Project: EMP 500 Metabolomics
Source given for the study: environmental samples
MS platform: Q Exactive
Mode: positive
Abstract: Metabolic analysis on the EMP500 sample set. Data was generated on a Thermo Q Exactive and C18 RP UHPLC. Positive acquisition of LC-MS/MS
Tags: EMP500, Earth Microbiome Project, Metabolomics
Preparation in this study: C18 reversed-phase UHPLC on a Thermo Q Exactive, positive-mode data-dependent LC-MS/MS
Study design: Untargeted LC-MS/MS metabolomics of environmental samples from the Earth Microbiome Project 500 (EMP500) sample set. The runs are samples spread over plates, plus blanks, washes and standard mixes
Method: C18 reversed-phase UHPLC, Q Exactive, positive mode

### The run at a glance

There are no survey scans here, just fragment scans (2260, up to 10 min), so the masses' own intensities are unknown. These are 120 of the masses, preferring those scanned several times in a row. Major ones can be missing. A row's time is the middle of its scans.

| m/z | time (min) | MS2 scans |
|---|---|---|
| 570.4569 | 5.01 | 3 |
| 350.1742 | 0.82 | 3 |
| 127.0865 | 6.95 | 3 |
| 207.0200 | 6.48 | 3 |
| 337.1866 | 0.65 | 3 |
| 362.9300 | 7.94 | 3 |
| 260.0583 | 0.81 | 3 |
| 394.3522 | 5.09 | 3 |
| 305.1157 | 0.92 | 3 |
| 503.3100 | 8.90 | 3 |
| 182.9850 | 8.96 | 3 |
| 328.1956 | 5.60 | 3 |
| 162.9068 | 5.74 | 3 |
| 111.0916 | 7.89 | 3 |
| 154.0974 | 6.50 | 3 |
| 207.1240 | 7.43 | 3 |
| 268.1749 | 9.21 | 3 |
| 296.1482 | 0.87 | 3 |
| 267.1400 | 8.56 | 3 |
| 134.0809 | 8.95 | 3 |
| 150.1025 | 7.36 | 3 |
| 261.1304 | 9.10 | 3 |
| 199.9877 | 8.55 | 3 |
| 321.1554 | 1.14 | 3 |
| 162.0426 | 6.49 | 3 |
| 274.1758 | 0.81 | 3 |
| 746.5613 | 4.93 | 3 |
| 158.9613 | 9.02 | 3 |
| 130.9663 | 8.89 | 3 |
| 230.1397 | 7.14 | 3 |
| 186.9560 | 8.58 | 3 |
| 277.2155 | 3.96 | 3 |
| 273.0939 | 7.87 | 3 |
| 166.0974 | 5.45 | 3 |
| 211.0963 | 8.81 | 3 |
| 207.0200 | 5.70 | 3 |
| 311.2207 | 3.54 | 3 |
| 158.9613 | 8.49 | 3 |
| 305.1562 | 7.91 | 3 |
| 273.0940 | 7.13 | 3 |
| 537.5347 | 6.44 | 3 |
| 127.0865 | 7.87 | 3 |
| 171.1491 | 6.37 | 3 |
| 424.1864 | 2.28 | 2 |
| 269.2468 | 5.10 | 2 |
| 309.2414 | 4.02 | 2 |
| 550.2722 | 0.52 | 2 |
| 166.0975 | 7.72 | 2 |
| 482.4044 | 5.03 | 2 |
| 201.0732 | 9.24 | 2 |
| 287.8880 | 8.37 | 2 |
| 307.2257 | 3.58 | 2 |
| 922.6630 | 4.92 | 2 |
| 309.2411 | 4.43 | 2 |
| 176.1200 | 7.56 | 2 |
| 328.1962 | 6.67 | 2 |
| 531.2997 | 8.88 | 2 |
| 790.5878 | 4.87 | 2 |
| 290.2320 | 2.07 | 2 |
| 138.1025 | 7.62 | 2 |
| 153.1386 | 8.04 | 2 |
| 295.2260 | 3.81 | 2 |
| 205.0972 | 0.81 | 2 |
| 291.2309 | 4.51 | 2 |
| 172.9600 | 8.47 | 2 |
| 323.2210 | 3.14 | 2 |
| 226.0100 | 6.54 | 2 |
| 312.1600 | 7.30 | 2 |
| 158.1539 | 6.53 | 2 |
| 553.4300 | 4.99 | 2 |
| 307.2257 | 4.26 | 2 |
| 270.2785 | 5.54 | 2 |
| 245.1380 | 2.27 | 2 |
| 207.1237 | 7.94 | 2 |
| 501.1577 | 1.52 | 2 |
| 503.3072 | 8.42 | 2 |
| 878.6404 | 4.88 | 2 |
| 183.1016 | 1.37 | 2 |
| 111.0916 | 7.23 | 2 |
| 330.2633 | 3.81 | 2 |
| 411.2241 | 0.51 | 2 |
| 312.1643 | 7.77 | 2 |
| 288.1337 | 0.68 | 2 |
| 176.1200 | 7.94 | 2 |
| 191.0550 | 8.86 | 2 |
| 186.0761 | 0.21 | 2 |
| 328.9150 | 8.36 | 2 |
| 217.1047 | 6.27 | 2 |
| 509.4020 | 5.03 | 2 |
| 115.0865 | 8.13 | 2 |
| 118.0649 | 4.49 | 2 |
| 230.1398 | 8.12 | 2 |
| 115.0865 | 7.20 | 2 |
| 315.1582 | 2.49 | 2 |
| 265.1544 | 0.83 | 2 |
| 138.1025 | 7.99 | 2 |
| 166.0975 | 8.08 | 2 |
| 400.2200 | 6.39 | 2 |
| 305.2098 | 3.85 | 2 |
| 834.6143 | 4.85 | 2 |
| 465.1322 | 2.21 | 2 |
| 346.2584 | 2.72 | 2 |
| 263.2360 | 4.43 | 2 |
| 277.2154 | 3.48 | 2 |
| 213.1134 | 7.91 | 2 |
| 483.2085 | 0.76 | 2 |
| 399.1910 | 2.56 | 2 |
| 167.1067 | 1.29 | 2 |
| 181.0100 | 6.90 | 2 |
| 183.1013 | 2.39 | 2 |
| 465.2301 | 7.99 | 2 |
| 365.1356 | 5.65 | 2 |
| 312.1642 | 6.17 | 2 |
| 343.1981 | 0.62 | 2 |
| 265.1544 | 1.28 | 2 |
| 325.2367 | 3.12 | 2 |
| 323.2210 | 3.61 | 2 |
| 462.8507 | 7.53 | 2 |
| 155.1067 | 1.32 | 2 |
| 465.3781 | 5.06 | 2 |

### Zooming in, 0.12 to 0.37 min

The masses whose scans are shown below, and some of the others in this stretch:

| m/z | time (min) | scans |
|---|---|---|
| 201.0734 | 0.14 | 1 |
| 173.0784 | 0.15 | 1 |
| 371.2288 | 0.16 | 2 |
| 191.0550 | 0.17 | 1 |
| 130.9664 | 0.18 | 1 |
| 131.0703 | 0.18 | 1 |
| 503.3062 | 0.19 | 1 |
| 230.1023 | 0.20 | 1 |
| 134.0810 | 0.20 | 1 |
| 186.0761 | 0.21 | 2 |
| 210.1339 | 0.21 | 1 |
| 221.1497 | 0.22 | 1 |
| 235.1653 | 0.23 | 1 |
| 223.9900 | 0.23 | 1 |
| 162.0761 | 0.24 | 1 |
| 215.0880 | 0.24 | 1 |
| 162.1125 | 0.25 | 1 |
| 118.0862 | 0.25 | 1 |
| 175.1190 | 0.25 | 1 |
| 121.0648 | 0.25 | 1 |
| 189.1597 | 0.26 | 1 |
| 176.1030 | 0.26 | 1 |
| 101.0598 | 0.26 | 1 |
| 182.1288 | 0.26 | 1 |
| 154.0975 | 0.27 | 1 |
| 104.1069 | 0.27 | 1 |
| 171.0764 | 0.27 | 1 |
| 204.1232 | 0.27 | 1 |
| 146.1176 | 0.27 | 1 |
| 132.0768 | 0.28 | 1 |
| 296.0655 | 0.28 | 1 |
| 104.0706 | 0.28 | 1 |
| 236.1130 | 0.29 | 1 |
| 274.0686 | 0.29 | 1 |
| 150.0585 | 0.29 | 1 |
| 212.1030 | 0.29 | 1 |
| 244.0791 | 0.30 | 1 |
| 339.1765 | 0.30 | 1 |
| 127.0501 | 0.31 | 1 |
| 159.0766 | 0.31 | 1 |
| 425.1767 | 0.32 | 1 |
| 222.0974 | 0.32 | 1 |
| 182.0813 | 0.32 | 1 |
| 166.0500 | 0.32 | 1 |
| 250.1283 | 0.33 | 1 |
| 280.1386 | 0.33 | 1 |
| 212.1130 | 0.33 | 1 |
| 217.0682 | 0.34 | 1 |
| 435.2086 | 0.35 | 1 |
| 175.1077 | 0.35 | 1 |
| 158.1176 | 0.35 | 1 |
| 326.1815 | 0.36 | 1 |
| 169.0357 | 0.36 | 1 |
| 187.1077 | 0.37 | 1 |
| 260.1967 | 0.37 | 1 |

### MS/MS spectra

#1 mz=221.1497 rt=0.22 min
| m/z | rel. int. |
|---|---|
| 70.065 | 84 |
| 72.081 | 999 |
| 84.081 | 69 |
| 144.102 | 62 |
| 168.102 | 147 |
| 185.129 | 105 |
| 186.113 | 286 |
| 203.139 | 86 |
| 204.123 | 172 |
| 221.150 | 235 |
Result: Likely formula C9H20N2O4 ([M+H]+, ion C9H21N2O4+). (p = 0.99). Class: Organooxygen compounds.
Peak formulas, by exact mass:
  70.065: C4H8N+ loss of C5H13NO4
  72.081: C4H10N+ loss of C5H11NO4
  84.081: C5H10N+ loss of C4H11NO4
  144.102: C7H14NO2+ loss of C2H7NO2
  168.102: C9H14NO2+ loss of 2 H2O + NH3
  185.129: C9H17N2O2+ loss of 2 H2O
  186.113: C9H16NO3+ loss of H2O + NH3
  203.139: C9H19N2O3+ loss of H2O
  204.123: C9H18NO4+ loss of NH3
  221.150: C9H21N2O4+ precursor
Candidates for C9H20N2O4 [M+H]+, with the chance of each:
  NCCCCNCC(=O)C(O)C(O)CO (in silico) (18%)
  2-(4-aminobutylamino)oxane-3,4,5-triol, NCCCCNC1OCC(O)C(O)C1O (7%)
  none of these (75%)

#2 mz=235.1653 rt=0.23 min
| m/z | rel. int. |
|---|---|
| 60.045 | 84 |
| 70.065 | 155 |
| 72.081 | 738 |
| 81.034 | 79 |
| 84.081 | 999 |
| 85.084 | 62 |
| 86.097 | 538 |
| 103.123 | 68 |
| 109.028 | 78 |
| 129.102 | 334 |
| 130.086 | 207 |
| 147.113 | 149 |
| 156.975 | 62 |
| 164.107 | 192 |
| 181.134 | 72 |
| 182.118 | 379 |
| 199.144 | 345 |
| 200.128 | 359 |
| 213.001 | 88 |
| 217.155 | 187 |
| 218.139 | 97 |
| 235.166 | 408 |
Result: Likely formula C10H22N2O4 ([M+H]+, ion C10H23N2O4+). (p = 0.95).
Peak formulas, by exact mass:
  60.045: C2H6NO+ loss of C8H17NO3
  70.065: C4H8N+ loss of C6H15NO4
  72.081: C4H10N+ loss of C6H13NO4
  81.034: C5H5O+
  84.081: C5H10N+ loss of C5H13NO4
  86.097: C5H12N+ loss of C5H11NO4
  103.123: C5H15N2+ loss of C5H8O4
  109.028: C6H5O2+
  129.102: C6H13N2O+ loss of C4H10O3
  130.086: C6H12NO2+ loss of C4H11NO2
  147.113: C6H15N2O2+ loss of C4H8O2
  164.107: C10H14NO+
  181.134: C10H17N2O+ loss of 3 H2O
  182.118: C10H16NO2+ loss of 2 H2O + NH3
  199.144: C10H19N2O2+ loss of 2 H2O
  200.128: C10H18NO3+ loss of H2O + NH3
  217.155: C10H21N2O3+ loss of H2O
  218.139: C10H20NO4+ loss of NH3
  235.166: C10H23N2O4+ precursor

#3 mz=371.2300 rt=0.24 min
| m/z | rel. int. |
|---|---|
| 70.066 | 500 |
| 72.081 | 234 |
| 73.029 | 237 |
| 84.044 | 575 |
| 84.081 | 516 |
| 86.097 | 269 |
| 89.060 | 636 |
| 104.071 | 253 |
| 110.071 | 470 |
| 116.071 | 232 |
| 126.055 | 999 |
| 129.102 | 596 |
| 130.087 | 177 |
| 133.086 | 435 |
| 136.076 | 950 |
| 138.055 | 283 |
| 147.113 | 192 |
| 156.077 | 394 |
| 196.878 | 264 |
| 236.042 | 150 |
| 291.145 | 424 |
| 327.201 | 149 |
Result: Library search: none. No confident formula. Low-mass fragments fit 138.055 C7H8NO2+, 136.076 C8H10NO+, 130.087 C6H12NO2+, 116.071 C5H10NO2+, 104.071 C4H10NO2+, 89.060 C4H9O2+, 86.097 C5H12N+, 84.081 C5H10N+, 84.044 C4H6NO+, 73.029 C3H5O2+, 72.081 C4H10N+, 70.066 C4H8N+. Possible markers: 136.076 (tyrosine immonium), 89.060 (polyethylene glycol unit), 86.097 (leucine or isoleucine immonium).

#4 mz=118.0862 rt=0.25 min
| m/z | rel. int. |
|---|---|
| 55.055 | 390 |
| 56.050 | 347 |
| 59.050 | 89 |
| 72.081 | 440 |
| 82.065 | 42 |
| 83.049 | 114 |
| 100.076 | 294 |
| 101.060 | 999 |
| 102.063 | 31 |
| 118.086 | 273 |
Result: Formula C5H11NO2, ion [M+H]+. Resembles 5-aminopentanoate (NCCCCC(=O)O) but not peak for peak; possibly an isomer. Ambiguous: 3-Amino-2,2-dimethylpropanoic acid (CC(C)(CN)C(=O)O) fits too.
Peak formulas, by exact mass:
  55.055: C4H7+ loss of CH5NO2
  56.050: C3H6N+ loss of C2H6O2
  59.050: C3H7O+ loss of C2H5NO
  72.081: C4H10N+ loss of CH2O2
  82.065: C5H8N+ loss of 2 H2O
  83.049: C5H7O+ loss of H2O + NH3
  100.076: C5H10NO+ loss of H2O
  101.060: C5H9O2+ loss of NH3
  118.086: C5H12NO2+ precursor

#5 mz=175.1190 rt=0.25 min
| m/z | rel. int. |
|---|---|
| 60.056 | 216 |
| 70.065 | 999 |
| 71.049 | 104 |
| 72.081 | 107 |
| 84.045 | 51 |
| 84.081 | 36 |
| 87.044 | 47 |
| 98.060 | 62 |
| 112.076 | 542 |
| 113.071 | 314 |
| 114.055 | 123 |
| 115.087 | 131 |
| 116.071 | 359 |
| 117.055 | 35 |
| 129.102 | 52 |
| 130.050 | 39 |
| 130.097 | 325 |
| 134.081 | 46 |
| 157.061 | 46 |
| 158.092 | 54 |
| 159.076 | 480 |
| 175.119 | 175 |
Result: [M+H]+ of C6H14N4O2, probably Arginine, NC(N)=NCCCC(N)C(=O)O. (p = 0.89). Class: Carboxylic acids and derivatives.
Peak formulas, by exact mass:
  70.065: C4H8N+ loss of C2H7N3O2
  71.049: C4H7O+ loss of C2H8N4O
  72.081: C4H10N+ loss of C2H5N3O2
  84.045: C4H6NO+ loss of C2H9N3O
  87.044: C4H7O2+ loss of C2H8N4
  98.060: C5H8NO+ loss of CH7N3O
  113.071: C5H9N2O+ loss of CH6N2O
  114.055: C5H8NO2+ loss of CH7N3
  115.087: C5H11N2O+ loss of CH4N2O
  116.071: C5H10NO2+ loss of CH5N3
  130.097: C5H12N3O+ loss of CH3NO
  158.092: C6H12N3O2+ loss of NH3
  175.119: C6H15N4O2+ precursor
Candidates for C6H14N4O2 [M+H]+, with the chance of each:
  Arginine, NC(N)=NCCCC(N)C(=O)O (89%)
  none of these (11%)

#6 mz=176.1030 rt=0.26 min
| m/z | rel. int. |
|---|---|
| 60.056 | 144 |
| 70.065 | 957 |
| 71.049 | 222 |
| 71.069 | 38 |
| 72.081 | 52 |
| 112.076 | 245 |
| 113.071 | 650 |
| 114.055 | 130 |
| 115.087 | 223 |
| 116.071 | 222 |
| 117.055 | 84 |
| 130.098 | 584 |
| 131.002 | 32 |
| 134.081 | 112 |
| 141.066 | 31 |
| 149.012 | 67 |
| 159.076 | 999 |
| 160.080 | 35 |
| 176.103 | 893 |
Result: Level 3: C6H13N3O3 | [M+H]+ | Citrulline or isomer | C(N)(=O)NCCCC(N)C(=O)O. Class: Organic acids and derivatives > Carboxylic acids and derivatives.
Peak formulas, by exact mass:
  70.065: C4H8N+ loss of C2H6N2O3
  113.071: C5H9N2O+ loss of CH5NO2
  114.055: C5H8NO2+ loss of CH6N2O
  115.087: C5H11N2O+ loss of CH3NO2
  116.071: C5H10NO2+ loss of CH4N2O
  130.098: C5H12N3O+ loss of CH2O2
  141.066: C6H9N2O2+ loss of H2O + NH3
  159.076: C6H11N2O3+ loss of NH3
  176.103: C6H14N3O3+ precursor

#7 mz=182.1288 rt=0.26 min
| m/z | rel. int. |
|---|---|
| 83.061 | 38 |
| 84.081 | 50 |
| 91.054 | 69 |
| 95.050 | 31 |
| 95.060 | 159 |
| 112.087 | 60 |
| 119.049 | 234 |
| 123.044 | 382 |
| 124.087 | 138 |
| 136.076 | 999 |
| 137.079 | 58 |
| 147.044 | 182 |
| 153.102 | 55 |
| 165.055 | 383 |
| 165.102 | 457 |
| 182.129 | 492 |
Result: The ion is C9H16N3O+. (p = 0.95).
Peak formulas, by exact mass:
  84.081: C5H10N+ loss of C4H6N2O
  91.054: C7H7+ loss of C2H9N3O
  95.060: C5H7N2+ loss of C4H9NO
  112.087: C5H10N3+ loss of C4H6O
  124.087: C6H10N3+ loss of C3H6O
  136.076: C8H10NO+ loss of CH6N2
  153.102: C8H13N2O+ loss of CH3N
  165.102: C9H13N2O+ loss of NH3
  182.129: C9H16N3O+ precursor

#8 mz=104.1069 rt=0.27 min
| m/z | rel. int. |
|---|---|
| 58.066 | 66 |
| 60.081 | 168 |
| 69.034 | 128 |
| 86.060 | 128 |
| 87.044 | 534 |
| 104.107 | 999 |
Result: The ion is C5H14NO+.

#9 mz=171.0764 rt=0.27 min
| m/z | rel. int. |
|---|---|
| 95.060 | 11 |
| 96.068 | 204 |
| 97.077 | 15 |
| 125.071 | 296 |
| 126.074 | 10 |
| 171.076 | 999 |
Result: Tentatively 1-methyl-5-imidazolelactic acid, Cn1cncc1CC(O)C(=O)O (C7H10N2O3, [M+H]+). (p = 0.63).
Peak formulas, by exact mass:
  97.077: C5H9N2+ loss of C2H2O3
  125.071: C6H9N2O+ loss of CH2O2
  171.076: C7H11N2O3+ precursor
Candidates for C7H10N2O3 [M+H]+, with the chance of each:
  1-methyl-5-imidazolelactic acid, Cn1cncc1CC(O)C(=O)O (63%)
  none of these (37%)

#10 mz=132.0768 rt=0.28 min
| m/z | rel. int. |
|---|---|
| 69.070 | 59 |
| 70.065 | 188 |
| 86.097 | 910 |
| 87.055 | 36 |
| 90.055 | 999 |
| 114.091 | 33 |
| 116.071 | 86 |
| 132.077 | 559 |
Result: [M+H]+ of C4H9N3O2, probably Creatine, CN(CC(=O)O)C(=N)N.

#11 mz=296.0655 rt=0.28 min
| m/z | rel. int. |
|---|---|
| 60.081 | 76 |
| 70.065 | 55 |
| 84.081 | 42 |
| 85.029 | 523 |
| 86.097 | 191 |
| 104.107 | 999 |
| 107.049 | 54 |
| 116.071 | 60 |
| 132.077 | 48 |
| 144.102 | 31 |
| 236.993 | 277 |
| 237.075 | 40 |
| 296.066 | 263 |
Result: [M+K]+ of C8H20NO6P, probably Glycero-3-phosphocholine, C[N+](C)(C)CCOP(=O)([O-])OCC(O)CO. (p = 0.89).
Peak formulas, by exact mass:
  60.081: C3H10N+ protonated trimethylamine
  70.065: C4H8N+
  84.081: C5H10N+
  85.029: C4H5O2+
  86.097: C5H12N+
  104.107: C5H14NO+ choline
  107.049: C7H7O+
  116.071: C5H10NO2+
  236.993: C5H11KO6P+ loss of C3H9N
  296.066: C8H20KNO6P+ precursor
Candidates for C8H20NO6P [M+K]+, with the chance of each:
  Glycero-3-phosphocholine, C[N+](C)(C)CCOP(=O)([O-])OCC(O)CO (89%)
  none of these (11%)

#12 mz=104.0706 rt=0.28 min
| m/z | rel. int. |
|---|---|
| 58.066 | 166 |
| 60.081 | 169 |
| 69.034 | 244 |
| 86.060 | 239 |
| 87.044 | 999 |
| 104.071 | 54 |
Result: gamma-Aminobutyric acid, C4H9NO2, [M+H]+, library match (level 2). SMILES NCCCC(=O)O Alternative with the same formula: 3-aminoisobutanoic acid (CC(CN)C(=O)O).
Peak formulas, by exact mass:
  60.081: C3H10N+ loss of CO2
  69.034: C4H5O+ loss of H2O + NH3
  86.060: C4H8NO+ loss of H2O
  87.044: C4H7O2+ loss of NH3
  104.071: C4H10NO2+ precursor

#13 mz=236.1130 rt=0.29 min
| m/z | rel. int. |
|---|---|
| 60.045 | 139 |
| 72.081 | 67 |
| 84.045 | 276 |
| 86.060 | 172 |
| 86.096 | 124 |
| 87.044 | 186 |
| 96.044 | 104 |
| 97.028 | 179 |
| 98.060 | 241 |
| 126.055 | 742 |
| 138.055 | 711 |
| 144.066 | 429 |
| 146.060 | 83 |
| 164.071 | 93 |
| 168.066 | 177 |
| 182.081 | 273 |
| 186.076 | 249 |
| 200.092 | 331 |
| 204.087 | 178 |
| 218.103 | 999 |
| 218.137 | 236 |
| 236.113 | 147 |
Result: Likely formula C9H17NO6 ([M+H]+, ion C9H18NO6+). (p = 0.99). Class: Organooxygen compounds.
Peak formulas, by exact mass:
  60.045: C2H6NO+ loss of C7H12O5
  72.081: C4H10N+ loss of C5H8O6
  84.045: C4H6NO+ loss of C5H12O5
  86.060: C4H8NO+ loss of C5H10O5
  86.096: C5H12N+ loss of C4H6O6
  87.044: C4H7O2+ loss of C5H11NO4
  96.044: C5H6NO+
  97.028: C5H5O2+
  98.060: C5H8NO+ loss of C4H10O5
  126.055: C6H8NO2+
  138.055: C7H8NO2+
  144.066: C6H10NO3+ loss of C3H8O3
  146.060: C9H8NO+
  164.071: C9H10NO2+
  168.066: C8H10NO3+
  182.081: C9H12NO3+ loss of 3 H2O
  186.076: C8H12NO4+
  200.092: C9H14NO4+ loss of 2 H2O
  204.087: C8H14NO5+ loss of CH4O
  218.103: C9H16NO5+ loss of H2O
  236.113: C9H18NO6+ precursor

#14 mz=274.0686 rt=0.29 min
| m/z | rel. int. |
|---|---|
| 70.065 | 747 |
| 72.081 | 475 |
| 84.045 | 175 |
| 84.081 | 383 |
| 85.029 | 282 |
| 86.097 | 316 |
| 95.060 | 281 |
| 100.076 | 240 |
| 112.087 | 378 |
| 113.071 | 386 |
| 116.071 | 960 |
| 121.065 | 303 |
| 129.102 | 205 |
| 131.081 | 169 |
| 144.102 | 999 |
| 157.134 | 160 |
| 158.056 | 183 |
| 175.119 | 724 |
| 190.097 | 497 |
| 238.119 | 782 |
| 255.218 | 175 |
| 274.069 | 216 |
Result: Comes out with scan 13, and together they fit one molecule, C9H17NO6, as [M+H]+ there and [M+K]+ here. The ion is then C9H17KNO6+.
Peak formulas, by exact mass:
  70.065: C4H8N+
  72.081: C4H10N+
  84.045: C4H6NO+ loss of C5H11KO5
  84.081: C5H10N+ loss of C4H7KO6
  85.029: C4H5O2+ loss of C5H12KNO4
  86.097: C5H12N+ loss of C4H5KO6
  100.076: C5H10NO+ loss of C4H7KO5
  116.071: C5H10NO2+ loss of C4H7KO4
  121.065: C8H9O+
  144.102: C7H14NO2+ loss of C2H3KO4
  274.069: C9H17KNO6+ precursor

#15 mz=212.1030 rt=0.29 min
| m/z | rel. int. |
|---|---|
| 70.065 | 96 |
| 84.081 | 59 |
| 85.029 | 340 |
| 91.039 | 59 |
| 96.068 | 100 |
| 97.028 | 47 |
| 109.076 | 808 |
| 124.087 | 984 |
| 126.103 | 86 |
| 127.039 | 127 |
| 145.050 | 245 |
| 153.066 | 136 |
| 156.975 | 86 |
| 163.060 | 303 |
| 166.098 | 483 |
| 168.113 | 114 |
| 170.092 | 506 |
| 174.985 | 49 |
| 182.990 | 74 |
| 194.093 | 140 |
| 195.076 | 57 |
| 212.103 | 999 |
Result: C9H14N3O3+ fits the precursor's mass; [M+H]+ of C9H13N3O3. Structure not assigned.
Peak formulas, by exact mass:
  70.065: C4H8N+ loss of C5H6N2O3
  84.081: C5H10N+ loss of C4H4N2O3
  85.029: C4H5O2+ loss of C5H9N3O
  91.039: C3H7O3+ loss of C6H7N3
  97.028: C5H5O2+ loss of C4H9N3O
  109.076: C6H9N2+ loss of C3H5NO3
  124.087: C6H10N3+ loss of C3H4O3
  126.103: C6H12N3+ loss of C3H2O3
  127.039: C6H7O3+ loss of C3H7N3
  153.066: C7H9N2O2+ loss of C2H5NO
  166.098: C8H12N3O+ loss of CH2O2
  168.113: C8H14N3O+ loss of CO2
  170.092: C7H12N3O2+ loss of C2H2O
  194.093: C9H12N3O2+ loss of H2O
  195.076: C9H11N2O3+ loss of NH3
  212.103: C9H14N3O3+ precursor

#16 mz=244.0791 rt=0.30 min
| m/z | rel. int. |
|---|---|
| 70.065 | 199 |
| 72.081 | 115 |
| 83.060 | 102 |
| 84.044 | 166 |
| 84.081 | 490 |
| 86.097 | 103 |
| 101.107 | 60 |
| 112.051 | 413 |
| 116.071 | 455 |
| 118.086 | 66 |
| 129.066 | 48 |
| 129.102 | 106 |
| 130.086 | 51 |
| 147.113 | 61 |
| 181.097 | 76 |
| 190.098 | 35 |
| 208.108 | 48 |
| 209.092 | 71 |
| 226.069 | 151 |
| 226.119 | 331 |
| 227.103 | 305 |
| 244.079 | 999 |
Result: Likely formula C8H15NO6 ([M+Na]+, ion C8H15NNaO6+). (p = 0.91).
Peak formulas, by exact mass:
  70.065: C4H8N+ loss of C4H7NaO6
  72.081: C4H10N+ loss of C4H5NaO6
  84.044: C4H6NO+ loss of C4H9NaO5
  84.081: C5H10N+ loss of C3H5NaO6
  86.097: C5H12N+ loss of C3H3NaO6
  116.071: C5H10NO2+ loss of C3H5NaO4
  118.086: C5H12NO2+ loss of C3H3NaO4
  130.086: C6H12NO2+ loss of C2H3NaO4
  226.069: C8H13NNaO5+ loss of H2O
  244.079: C8H15NNaO6+ precursor

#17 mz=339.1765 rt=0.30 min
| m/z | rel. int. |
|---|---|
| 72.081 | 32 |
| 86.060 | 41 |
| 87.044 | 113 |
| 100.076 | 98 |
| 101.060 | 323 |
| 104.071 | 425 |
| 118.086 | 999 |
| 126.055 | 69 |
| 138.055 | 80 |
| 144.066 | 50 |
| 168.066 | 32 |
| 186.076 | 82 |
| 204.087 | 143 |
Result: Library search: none. Formula candidates: C13H27N2O8+ 0.32. Low-mass fragments fit 144.066 C6H10NO3+, 118.086 C5H12NO2+, 104.071 C4H10NO2+, 87.044 C4H7O2+.

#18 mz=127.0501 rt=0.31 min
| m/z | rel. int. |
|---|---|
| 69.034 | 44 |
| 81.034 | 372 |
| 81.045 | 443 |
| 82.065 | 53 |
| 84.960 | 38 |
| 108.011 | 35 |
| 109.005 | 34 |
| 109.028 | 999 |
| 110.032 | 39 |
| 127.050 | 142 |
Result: Likely formula C5H6N2O2 ([M+H]+, ion C5H7N2O2+).

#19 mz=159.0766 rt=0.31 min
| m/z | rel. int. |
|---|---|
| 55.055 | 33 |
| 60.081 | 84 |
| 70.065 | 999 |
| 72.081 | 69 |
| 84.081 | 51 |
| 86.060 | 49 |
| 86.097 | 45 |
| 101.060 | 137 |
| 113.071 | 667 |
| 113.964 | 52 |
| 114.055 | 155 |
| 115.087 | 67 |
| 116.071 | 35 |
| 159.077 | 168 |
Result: Comes out with scan 6, and the two masses fit one molecule, C6H13N3O3, as [M+H]+ there and [M+H-NH3]+ here. So this ion is probably C6H11N2O3+.
Peak formulas, by exact mass:
  60.081: C3H10N+ loss of C3HNO3
  70.065: C4H8N+ loss of C2H3NO3
  72.081: C4H10N+ loss of C2HNO3
  84.081: C5H10N+ loss of CHNO3
  86.060: C4H8NO+ loss of C2H3NO2
  101.060: C5H9O2+ loss of CH2N2O
  113.071: C5H9N2O+ loss of CH2O2
  114.055: C5H8NO2+ loss of CH3NO
  115.087: C5H11N2O+ loss of CO2
  159.077: C6H11N2O3+ precursor

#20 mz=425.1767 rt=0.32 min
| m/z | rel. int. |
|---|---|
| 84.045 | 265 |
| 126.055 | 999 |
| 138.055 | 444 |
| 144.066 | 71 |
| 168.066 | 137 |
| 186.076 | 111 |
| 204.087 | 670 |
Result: [M+H]+ of C16H28N2O11; a weak lead is NAGOS-2, CC(=O)NC1C(O)OC(CO)C(OC2OC(CO)C(O)C(O)C2NC(C)=O)C1O or something close to it. (p = 0.53). Class: Organooxygen compounds.
Peak formulas, by exact mass:
  84.045: C4H6NO+
  126.055: C6H8NO2+
  138.055: C7H8NO2+
  144.066: C6H10NO3+
  168.066: C8H10NO3+
  186.076: C8H12NO4+
  204.087: C8H14NO5+
Candidates for C16H28N2O11 [M+H]+, with the chance of each:
  NAGOS-2, CC(=O)NC1C(O)OC(CO)C(OC2OC(CO)C(O)C(O)C2NC(C)=O)C1O (35%)
  GlcpNAc-(1->3)-GalpNAc, CC(=O)NC1C(OC2C(O)C(CO)OC(O)C2NC(C)=O)OC(CO)C(O)C1O (20%)
  CC(=O)NC1C(O)OC(COC2OC(CO)C(O)C(O)C2NC(C)=O)C(O)C1O (5%)
  alpha-GalpNAc-(1->3)-GalfNAc, CC(=O)NC1C(OC2C(NC(C)=O)C(O)OC2C(O)CO)OC(CO)C(O)C1O (4%)
  none of these (36%)

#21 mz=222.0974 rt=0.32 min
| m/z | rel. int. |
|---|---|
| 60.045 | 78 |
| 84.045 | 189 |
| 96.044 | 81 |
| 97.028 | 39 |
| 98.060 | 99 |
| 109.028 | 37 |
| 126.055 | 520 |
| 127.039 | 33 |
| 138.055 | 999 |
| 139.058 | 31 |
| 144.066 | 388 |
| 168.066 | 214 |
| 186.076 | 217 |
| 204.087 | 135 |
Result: Elutes with scan 16, and the two masses fit one molecule, C8H15NO6, as [M+Na]+ there and [M+H]+ here. Putatively N-acetylglucosamine (C8H15NO6, [M+H]+): C(C)(=O)NC1C(O)OC(CO)C(O)C1O The isomer N-Acetyl-D-Mannosamine (CC(O)=NC(C=O)C(O)C(O)C(O)CO) fits about as well.
Peak formulas, by exact mass:
  60.045: C2H6NO+ loss of C6H10O5
  84.045: C4H6NO+ loss of C4H10O5
  96.044: C5H6NO+
  97.028: C5H5O2+
  98.060: C5H8NO+ loss of C3H8O5
  109.028: C6H5O2+
  126.055: C6H8NO2+
  127.039: C6H7O3+
  138.055: C7H8NO2+
  144.066: C6H10NO3+ loss of C2H6O3
  168.066: C8H10NO3+ loss of 3 H2O
  186.076: C8H12NO4+ loss of 2 H2O
  204.087: C8H14NO5+ loss of H2O

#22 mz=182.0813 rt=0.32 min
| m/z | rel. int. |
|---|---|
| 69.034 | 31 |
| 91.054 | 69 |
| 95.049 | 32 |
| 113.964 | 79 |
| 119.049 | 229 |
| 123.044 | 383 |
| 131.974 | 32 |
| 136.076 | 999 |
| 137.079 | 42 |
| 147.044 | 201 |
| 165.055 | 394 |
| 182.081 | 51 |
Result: [M+H]+, C9H11NO3, NC(Cc1ccc(O)cc1)C(=O)O, Tyrosine [level 2]. Belongs to Organic acids and derivatives > Carboxylic acids and derivatives.
Peak formulas, by exact mass:
  91.054: C7H7+ loss of C2H5NO3
  95.049: C6H7O+ loss of C3H5NO2
  119.049: C8H7O+ loss of CH5NO2
  123.044: C7H7O2+ loss of C2H5NO
  136.076: C8H10NO+ loss of CH2O2
  147.044: C9H7O2+ loss of H2O + NH3
  165.055: C9H9O3+ loss of NH3
  182.081: C9H12NO3+ precursor

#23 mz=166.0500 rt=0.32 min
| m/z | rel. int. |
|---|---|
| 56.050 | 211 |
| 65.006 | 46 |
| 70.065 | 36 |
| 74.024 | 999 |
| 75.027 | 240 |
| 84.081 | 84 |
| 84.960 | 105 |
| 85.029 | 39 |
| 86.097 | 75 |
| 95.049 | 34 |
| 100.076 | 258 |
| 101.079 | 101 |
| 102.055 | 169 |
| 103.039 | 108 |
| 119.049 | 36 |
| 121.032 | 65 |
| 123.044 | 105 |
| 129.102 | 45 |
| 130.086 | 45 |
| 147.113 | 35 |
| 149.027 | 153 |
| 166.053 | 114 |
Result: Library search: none. Formula candidates: C8H8NO3+ 0.79. Top candidate: [M+H]+ of C8H7NO3. Assuming C8H8NO3+: fragment formulas: 123.044 C7H7O2+, 74.024 C2H4NO2+. Precursor loses HNCO to 123.044.

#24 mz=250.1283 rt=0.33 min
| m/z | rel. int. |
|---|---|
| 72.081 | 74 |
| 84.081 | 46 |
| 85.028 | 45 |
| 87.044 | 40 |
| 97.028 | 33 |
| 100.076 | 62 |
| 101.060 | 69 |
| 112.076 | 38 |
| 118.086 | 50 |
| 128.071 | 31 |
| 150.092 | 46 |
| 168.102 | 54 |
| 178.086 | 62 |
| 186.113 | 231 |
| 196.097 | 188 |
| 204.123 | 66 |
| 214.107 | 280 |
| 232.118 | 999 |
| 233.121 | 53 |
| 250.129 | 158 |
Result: Likely formula C10H19NO6 ([M+H]+, ion C10H20NO6+). (p = 0.93).
Peak formulas, by exact mass:
  72.081: C4H10N+ loss of C6H10O6
  84.081: C5H10N+ loss of C5H10O6
  85.028: C4H5O2+ loss of C6H15NO4
  100.076: C5H10NO+ loss of C5H10O5
  101.060: C5H9O2+ loss of C5H11NO4
  118.086: C5H12NO2+ loss of C5H8O4
  150.092: C9H12NO+
  168.102: C9H14NO2+
  178.086: C10H12NO2+
  186.113: C9H16NO3+ loss of CH2O2 + H2O
  196.097: C10H14NO3+ loss of 3 H2O
  204.123: C9H18NO4+ loss of CH2O2
  214.107: C10H16NO4+ loss of 2 H2O
  232.118: C10H18NO5+ loss of H2O
  250.129: C10H20NO6+ precursor
Candidates for C10H19NO6 [M+H]+, with the chance of each:
  CC(C)C(NCC1(O)OCC(O)C1O)C(=O)O (in silico) (12%)
  CC(C)C(NCC(=O)C(O)C(O)CO)C(=O)O (8%)
  none of these (80%)

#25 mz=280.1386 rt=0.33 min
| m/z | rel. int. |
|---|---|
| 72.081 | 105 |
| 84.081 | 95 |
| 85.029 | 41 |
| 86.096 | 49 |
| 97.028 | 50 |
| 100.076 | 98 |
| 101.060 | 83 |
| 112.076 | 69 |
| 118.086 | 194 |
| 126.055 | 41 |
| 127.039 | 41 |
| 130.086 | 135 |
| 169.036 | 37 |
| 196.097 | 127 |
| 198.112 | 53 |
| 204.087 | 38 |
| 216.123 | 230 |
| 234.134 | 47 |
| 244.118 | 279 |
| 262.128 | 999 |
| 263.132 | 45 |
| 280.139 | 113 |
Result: Likely formula C11H21NO7 ([M+H]+, ion C11H22NO7+). (p = 0.96). Class: Carboxylic acids and derivatives.
Peak formulas, by exact mass:
  72.081: C4H10N+
  84.081: C5H10N+ loss of C6H12O7
  85.029: C4H5O2+ loss of C7H17NO5
  86.096: C5H12N+ loss of C6H10O7
  97.028: C5H5O2+
  100.076: C5H10NO+ loss of C6H12O6
  101.060: C5H9O2+ loss of C6H13NO5
  112.076: C6H10NO+ loss of C5H12O6
  118.086: C5H12NO2+ loss of C6H10O5
  126.055: C6H8NO2+
  127.039: C6H7O3+
  130.086: C6H12NO2+ loss of C5H10O5
  196.097: C10H14NO3+
  198.112: C10H16NO3+
  216.123: C10H18NO4+ loss of CH2O2 + H2O
  234.134: C10H20NO5+ loss of CH2O2
  244.118: C11H18NO5+ loss of 2 H2O
  262.128: C11H20NO6+ loss of H2O
  280.139: C11H22NO7+ precursor
Candidates for C11H21NO7 [M+H]+, with the chance of each:
  N-(1-Deoxy-1-fructosyl)valine, CC(C)C(NCC1(O)OC(CO)C(O)C1O)C(=O)O (15%)
  CC(C)C(NCC(=O)C(O)C(O)C(O)CO)C(=O)O (8%)
  N-(1-deoxy-fructopyranos-1-yl)-valine betaine, CC(C)C(NCC1(O)OCC(O)C(O)C1O)C(=O)O (7%)
  none of these (70%)

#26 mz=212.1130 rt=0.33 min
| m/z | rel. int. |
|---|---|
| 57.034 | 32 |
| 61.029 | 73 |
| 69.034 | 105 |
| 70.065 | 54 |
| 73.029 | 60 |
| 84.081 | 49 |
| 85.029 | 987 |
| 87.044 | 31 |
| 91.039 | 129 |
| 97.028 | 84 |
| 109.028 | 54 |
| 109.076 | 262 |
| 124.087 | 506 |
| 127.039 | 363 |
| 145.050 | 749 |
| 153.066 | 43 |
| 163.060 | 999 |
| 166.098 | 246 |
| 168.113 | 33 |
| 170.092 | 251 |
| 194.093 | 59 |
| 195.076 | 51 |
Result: Likely formula C7H14O6 ([M+NH4]+, ion C7H18NO6+). (p = 0.93). Class: Organooxygen compounds.
Peak formulas, by exact mass:
  61.029: C2H5O2+ loss of C5H13NO4
  69.034: C4H5O+
  73.029: C3H5O2+
  85.029: C4H5O2+
  91.039: C3H7O3+ loss of C4H11NO3
  97.028: C5H5O2+
  109.028: C6H5O2+
  127.039: C6H7O3+
  145.050: C6H9O4+
  163.060: C6H11O5+
Candidates for C7H14O6 [M+NH4]+, with the chance of each:
  Methyl beta-galactoside, COC1OC(CO)C(O)C(O)C1O (48%)
  1-(5-hydroxy-4-methoxy-1,3-dioxan-2-yl)ethane-1,2-diol, COC1OC(C(O)CO)OCC1O (11%)
  none of these (41%)

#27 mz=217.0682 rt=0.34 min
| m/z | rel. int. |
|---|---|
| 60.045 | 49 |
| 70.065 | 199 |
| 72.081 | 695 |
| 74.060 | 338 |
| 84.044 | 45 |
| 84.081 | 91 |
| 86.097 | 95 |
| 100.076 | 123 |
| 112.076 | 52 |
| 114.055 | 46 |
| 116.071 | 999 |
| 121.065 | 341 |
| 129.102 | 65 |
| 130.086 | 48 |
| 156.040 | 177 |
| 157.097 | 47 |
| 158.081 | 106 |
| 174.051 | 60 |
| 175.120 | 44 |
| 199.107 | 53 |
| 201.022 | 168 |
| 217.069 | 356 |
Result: Elutes with scan 26, and the two masses fit one molecule, C7H14O6, as [M+NH4]+ there and [M+Na]+ here. Without that clue: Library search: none. No confident formula. Low-mass fragments fit 74.060 C3H8NO+, 70.065 C4H8N+. Possible markers: 70.065 (proline immonium).

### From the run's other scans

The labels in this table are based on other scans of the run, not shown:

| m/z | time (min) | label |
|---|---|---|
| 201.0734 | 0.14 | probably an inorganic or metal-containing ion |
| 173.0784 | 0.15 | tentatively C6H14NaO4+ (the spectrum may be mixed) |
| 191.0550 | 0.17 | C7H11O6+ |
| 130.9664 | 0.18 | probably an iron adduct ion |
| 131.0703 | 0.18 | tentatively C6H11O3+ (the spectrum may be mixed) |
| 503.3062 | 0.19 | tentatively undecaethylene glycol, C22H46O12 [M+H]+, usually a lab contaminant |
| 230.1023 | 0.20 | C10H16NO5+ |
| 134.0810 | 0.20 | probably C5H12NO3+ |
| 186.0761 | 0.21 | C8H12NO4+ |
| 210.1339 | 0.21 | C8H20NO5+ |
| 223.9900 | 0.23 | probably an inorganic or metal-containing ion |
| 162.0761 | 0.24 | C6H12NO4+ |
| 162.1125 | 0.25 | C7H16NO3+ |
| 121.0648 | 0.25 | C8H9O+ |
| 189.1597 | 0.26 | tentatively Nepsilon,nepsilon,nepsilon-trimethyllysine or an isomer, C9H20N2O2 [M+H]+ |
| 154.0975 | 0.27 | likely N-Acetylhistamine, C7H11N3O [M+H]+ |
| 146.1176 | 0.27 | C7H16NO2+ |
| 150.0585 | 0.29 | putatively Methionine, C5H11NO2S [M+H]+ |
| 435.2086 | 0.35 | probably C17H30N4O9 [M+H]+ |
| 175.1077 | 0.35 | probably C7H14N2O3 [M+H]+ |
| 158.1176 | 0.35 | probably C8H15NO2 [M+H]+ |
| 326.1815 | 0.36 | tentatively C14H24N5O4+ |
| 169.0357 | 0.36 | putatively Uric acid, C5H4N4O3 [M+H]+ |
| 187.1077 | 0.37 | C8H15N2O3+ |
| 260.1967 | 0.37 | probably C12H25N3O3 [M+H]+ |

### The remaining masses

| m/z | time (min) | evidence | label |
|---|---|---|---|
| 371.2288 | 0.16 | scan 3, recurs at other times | no label (perhaps background, or a peak's tail) |
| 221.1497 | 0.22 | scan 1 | probably C9H20N2O4 [M+H]+ |
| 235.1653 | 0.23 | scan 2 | probably C10H22N2O4 [M+H]+ |
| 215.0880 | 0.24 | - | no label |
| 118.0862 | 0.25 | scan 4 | tentatively 5-aminopentanoate or an isomer, C5H11NO2 [M+H]+ |
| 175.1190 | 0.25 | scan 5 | likely Arginine, C6H14N4O2 [M+H]+ |
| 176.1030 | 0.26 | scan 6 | tentatively Citrulline or an isomer, C6H13N3O3 [M+H]+ |
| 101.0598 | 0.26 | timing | probably [M+H-NH3]+ of the molecule that gives 118.0862 (tentatively 5-aminopentanoate or an isomer) |
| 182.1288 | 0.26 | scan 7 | C9H16N3O+ |
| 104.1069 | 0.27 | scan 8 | probably C5H14NO+ |
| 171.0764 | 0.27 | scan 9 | tentatively 1-methyl-5-imidazolelactic acid, C7H10N2O3 [M+H]+ |
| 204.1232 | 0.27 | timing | probably [M+H-NH3]+ of the molecule that gives 221.1497 (C9H20N2O4) |
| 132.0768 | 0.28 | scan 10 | likely Creatine, C4H9N3O2 [M+H]+ |
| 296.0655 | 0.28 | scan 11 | likely Glycero-3-phosphocholine, C8H20NO6P [M+K]+ |
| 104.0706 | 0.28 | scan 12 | putatively gamma-Aminobutyric acid or an isomer, C4H9NO2 [M+H]+ |
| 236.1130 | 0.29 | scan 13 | probably C9H17NO6 [M+H]+ |
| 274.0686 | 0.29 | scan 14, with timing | probably [M+K]+ of the molecule that gives 236.1130 (C9H17NO6) |
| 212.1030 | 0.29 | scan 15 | probably C9H13N3O3 [M+H]+ |
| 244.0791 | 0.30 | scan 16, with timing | probably [M+Na]+ of the molecule that gives 222.0974 (putatively N-acetylglucosamine or an isomer) |
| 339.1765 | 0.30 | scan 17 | no label |
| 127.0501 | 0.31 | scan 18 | probably C5H6N2O2 [M+H]+ |
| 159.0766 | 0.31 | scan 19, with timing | probably [M+H-NH3]+ of the molecule that gives 176.1030 (tentatively Citrulline or an isomer) |
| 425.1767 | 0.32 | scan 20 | tentatively NAGOS-2 or an isomer, C16H28N2O11 [M+H]+ |
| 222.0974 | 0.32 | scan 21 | putatively N-acetylglucosamine or an isomer, C8H15NO6 [M+H]+ |
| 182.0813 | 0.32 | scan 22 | putatively Tyrosine, C9H11NO3 [M+H]+ |
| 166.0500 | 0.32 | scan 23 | no label |
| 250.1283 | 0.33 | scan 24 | probably C10H19NO6 [M+H]+ |
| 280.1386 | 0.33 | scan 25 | probably C11H21NO7 [M+H]+ |
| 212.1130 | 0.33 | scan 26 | probably C7H14O6 [M+NH4]+ |
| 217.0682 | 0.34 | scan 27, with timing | probably [M+Na]+ of the molecule that gives 212.1130 (C7H14O6) |

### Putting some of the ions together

- At 0.22 min, 2 masses probably come from one molecule, C9H20N2O4: 221.1497 [M+H]+ and 204.1232 [M+H-NH3]+.
- At 0.25 min, 2 masses probably come from one molecule, tentatively 5-aminopentanoate or an isomer (C5H11NO2): 118.0862 [M+H]+ and 101.0598 [M+H-NH3]+.
- At 0.26 min, 2 masses probably come from one molecule, tentatively Citrulline or an isomer (C6H13N3O3): 176.1030 [M+H]+ and 159.0766 [M+H-NH3]+.
- At 0.29 min, 2 masses probably come from one molecule, C9H17NO6: 236.1130 [M+H]+ and 274.0686 [M+K]+.
- At 0.32 min, 2 masses probably come from one molecule, putatively N-acetylglucosamine or an isomer (C8H15NO6): 222.0974 [M+H]+ and 244.0791 [M+Na]+.
- At 0.33 min, 2 masses probably come from one molecule, C7H14O6: 212.1130 [M+NH4]+ and 217.0682 [M+Na]+.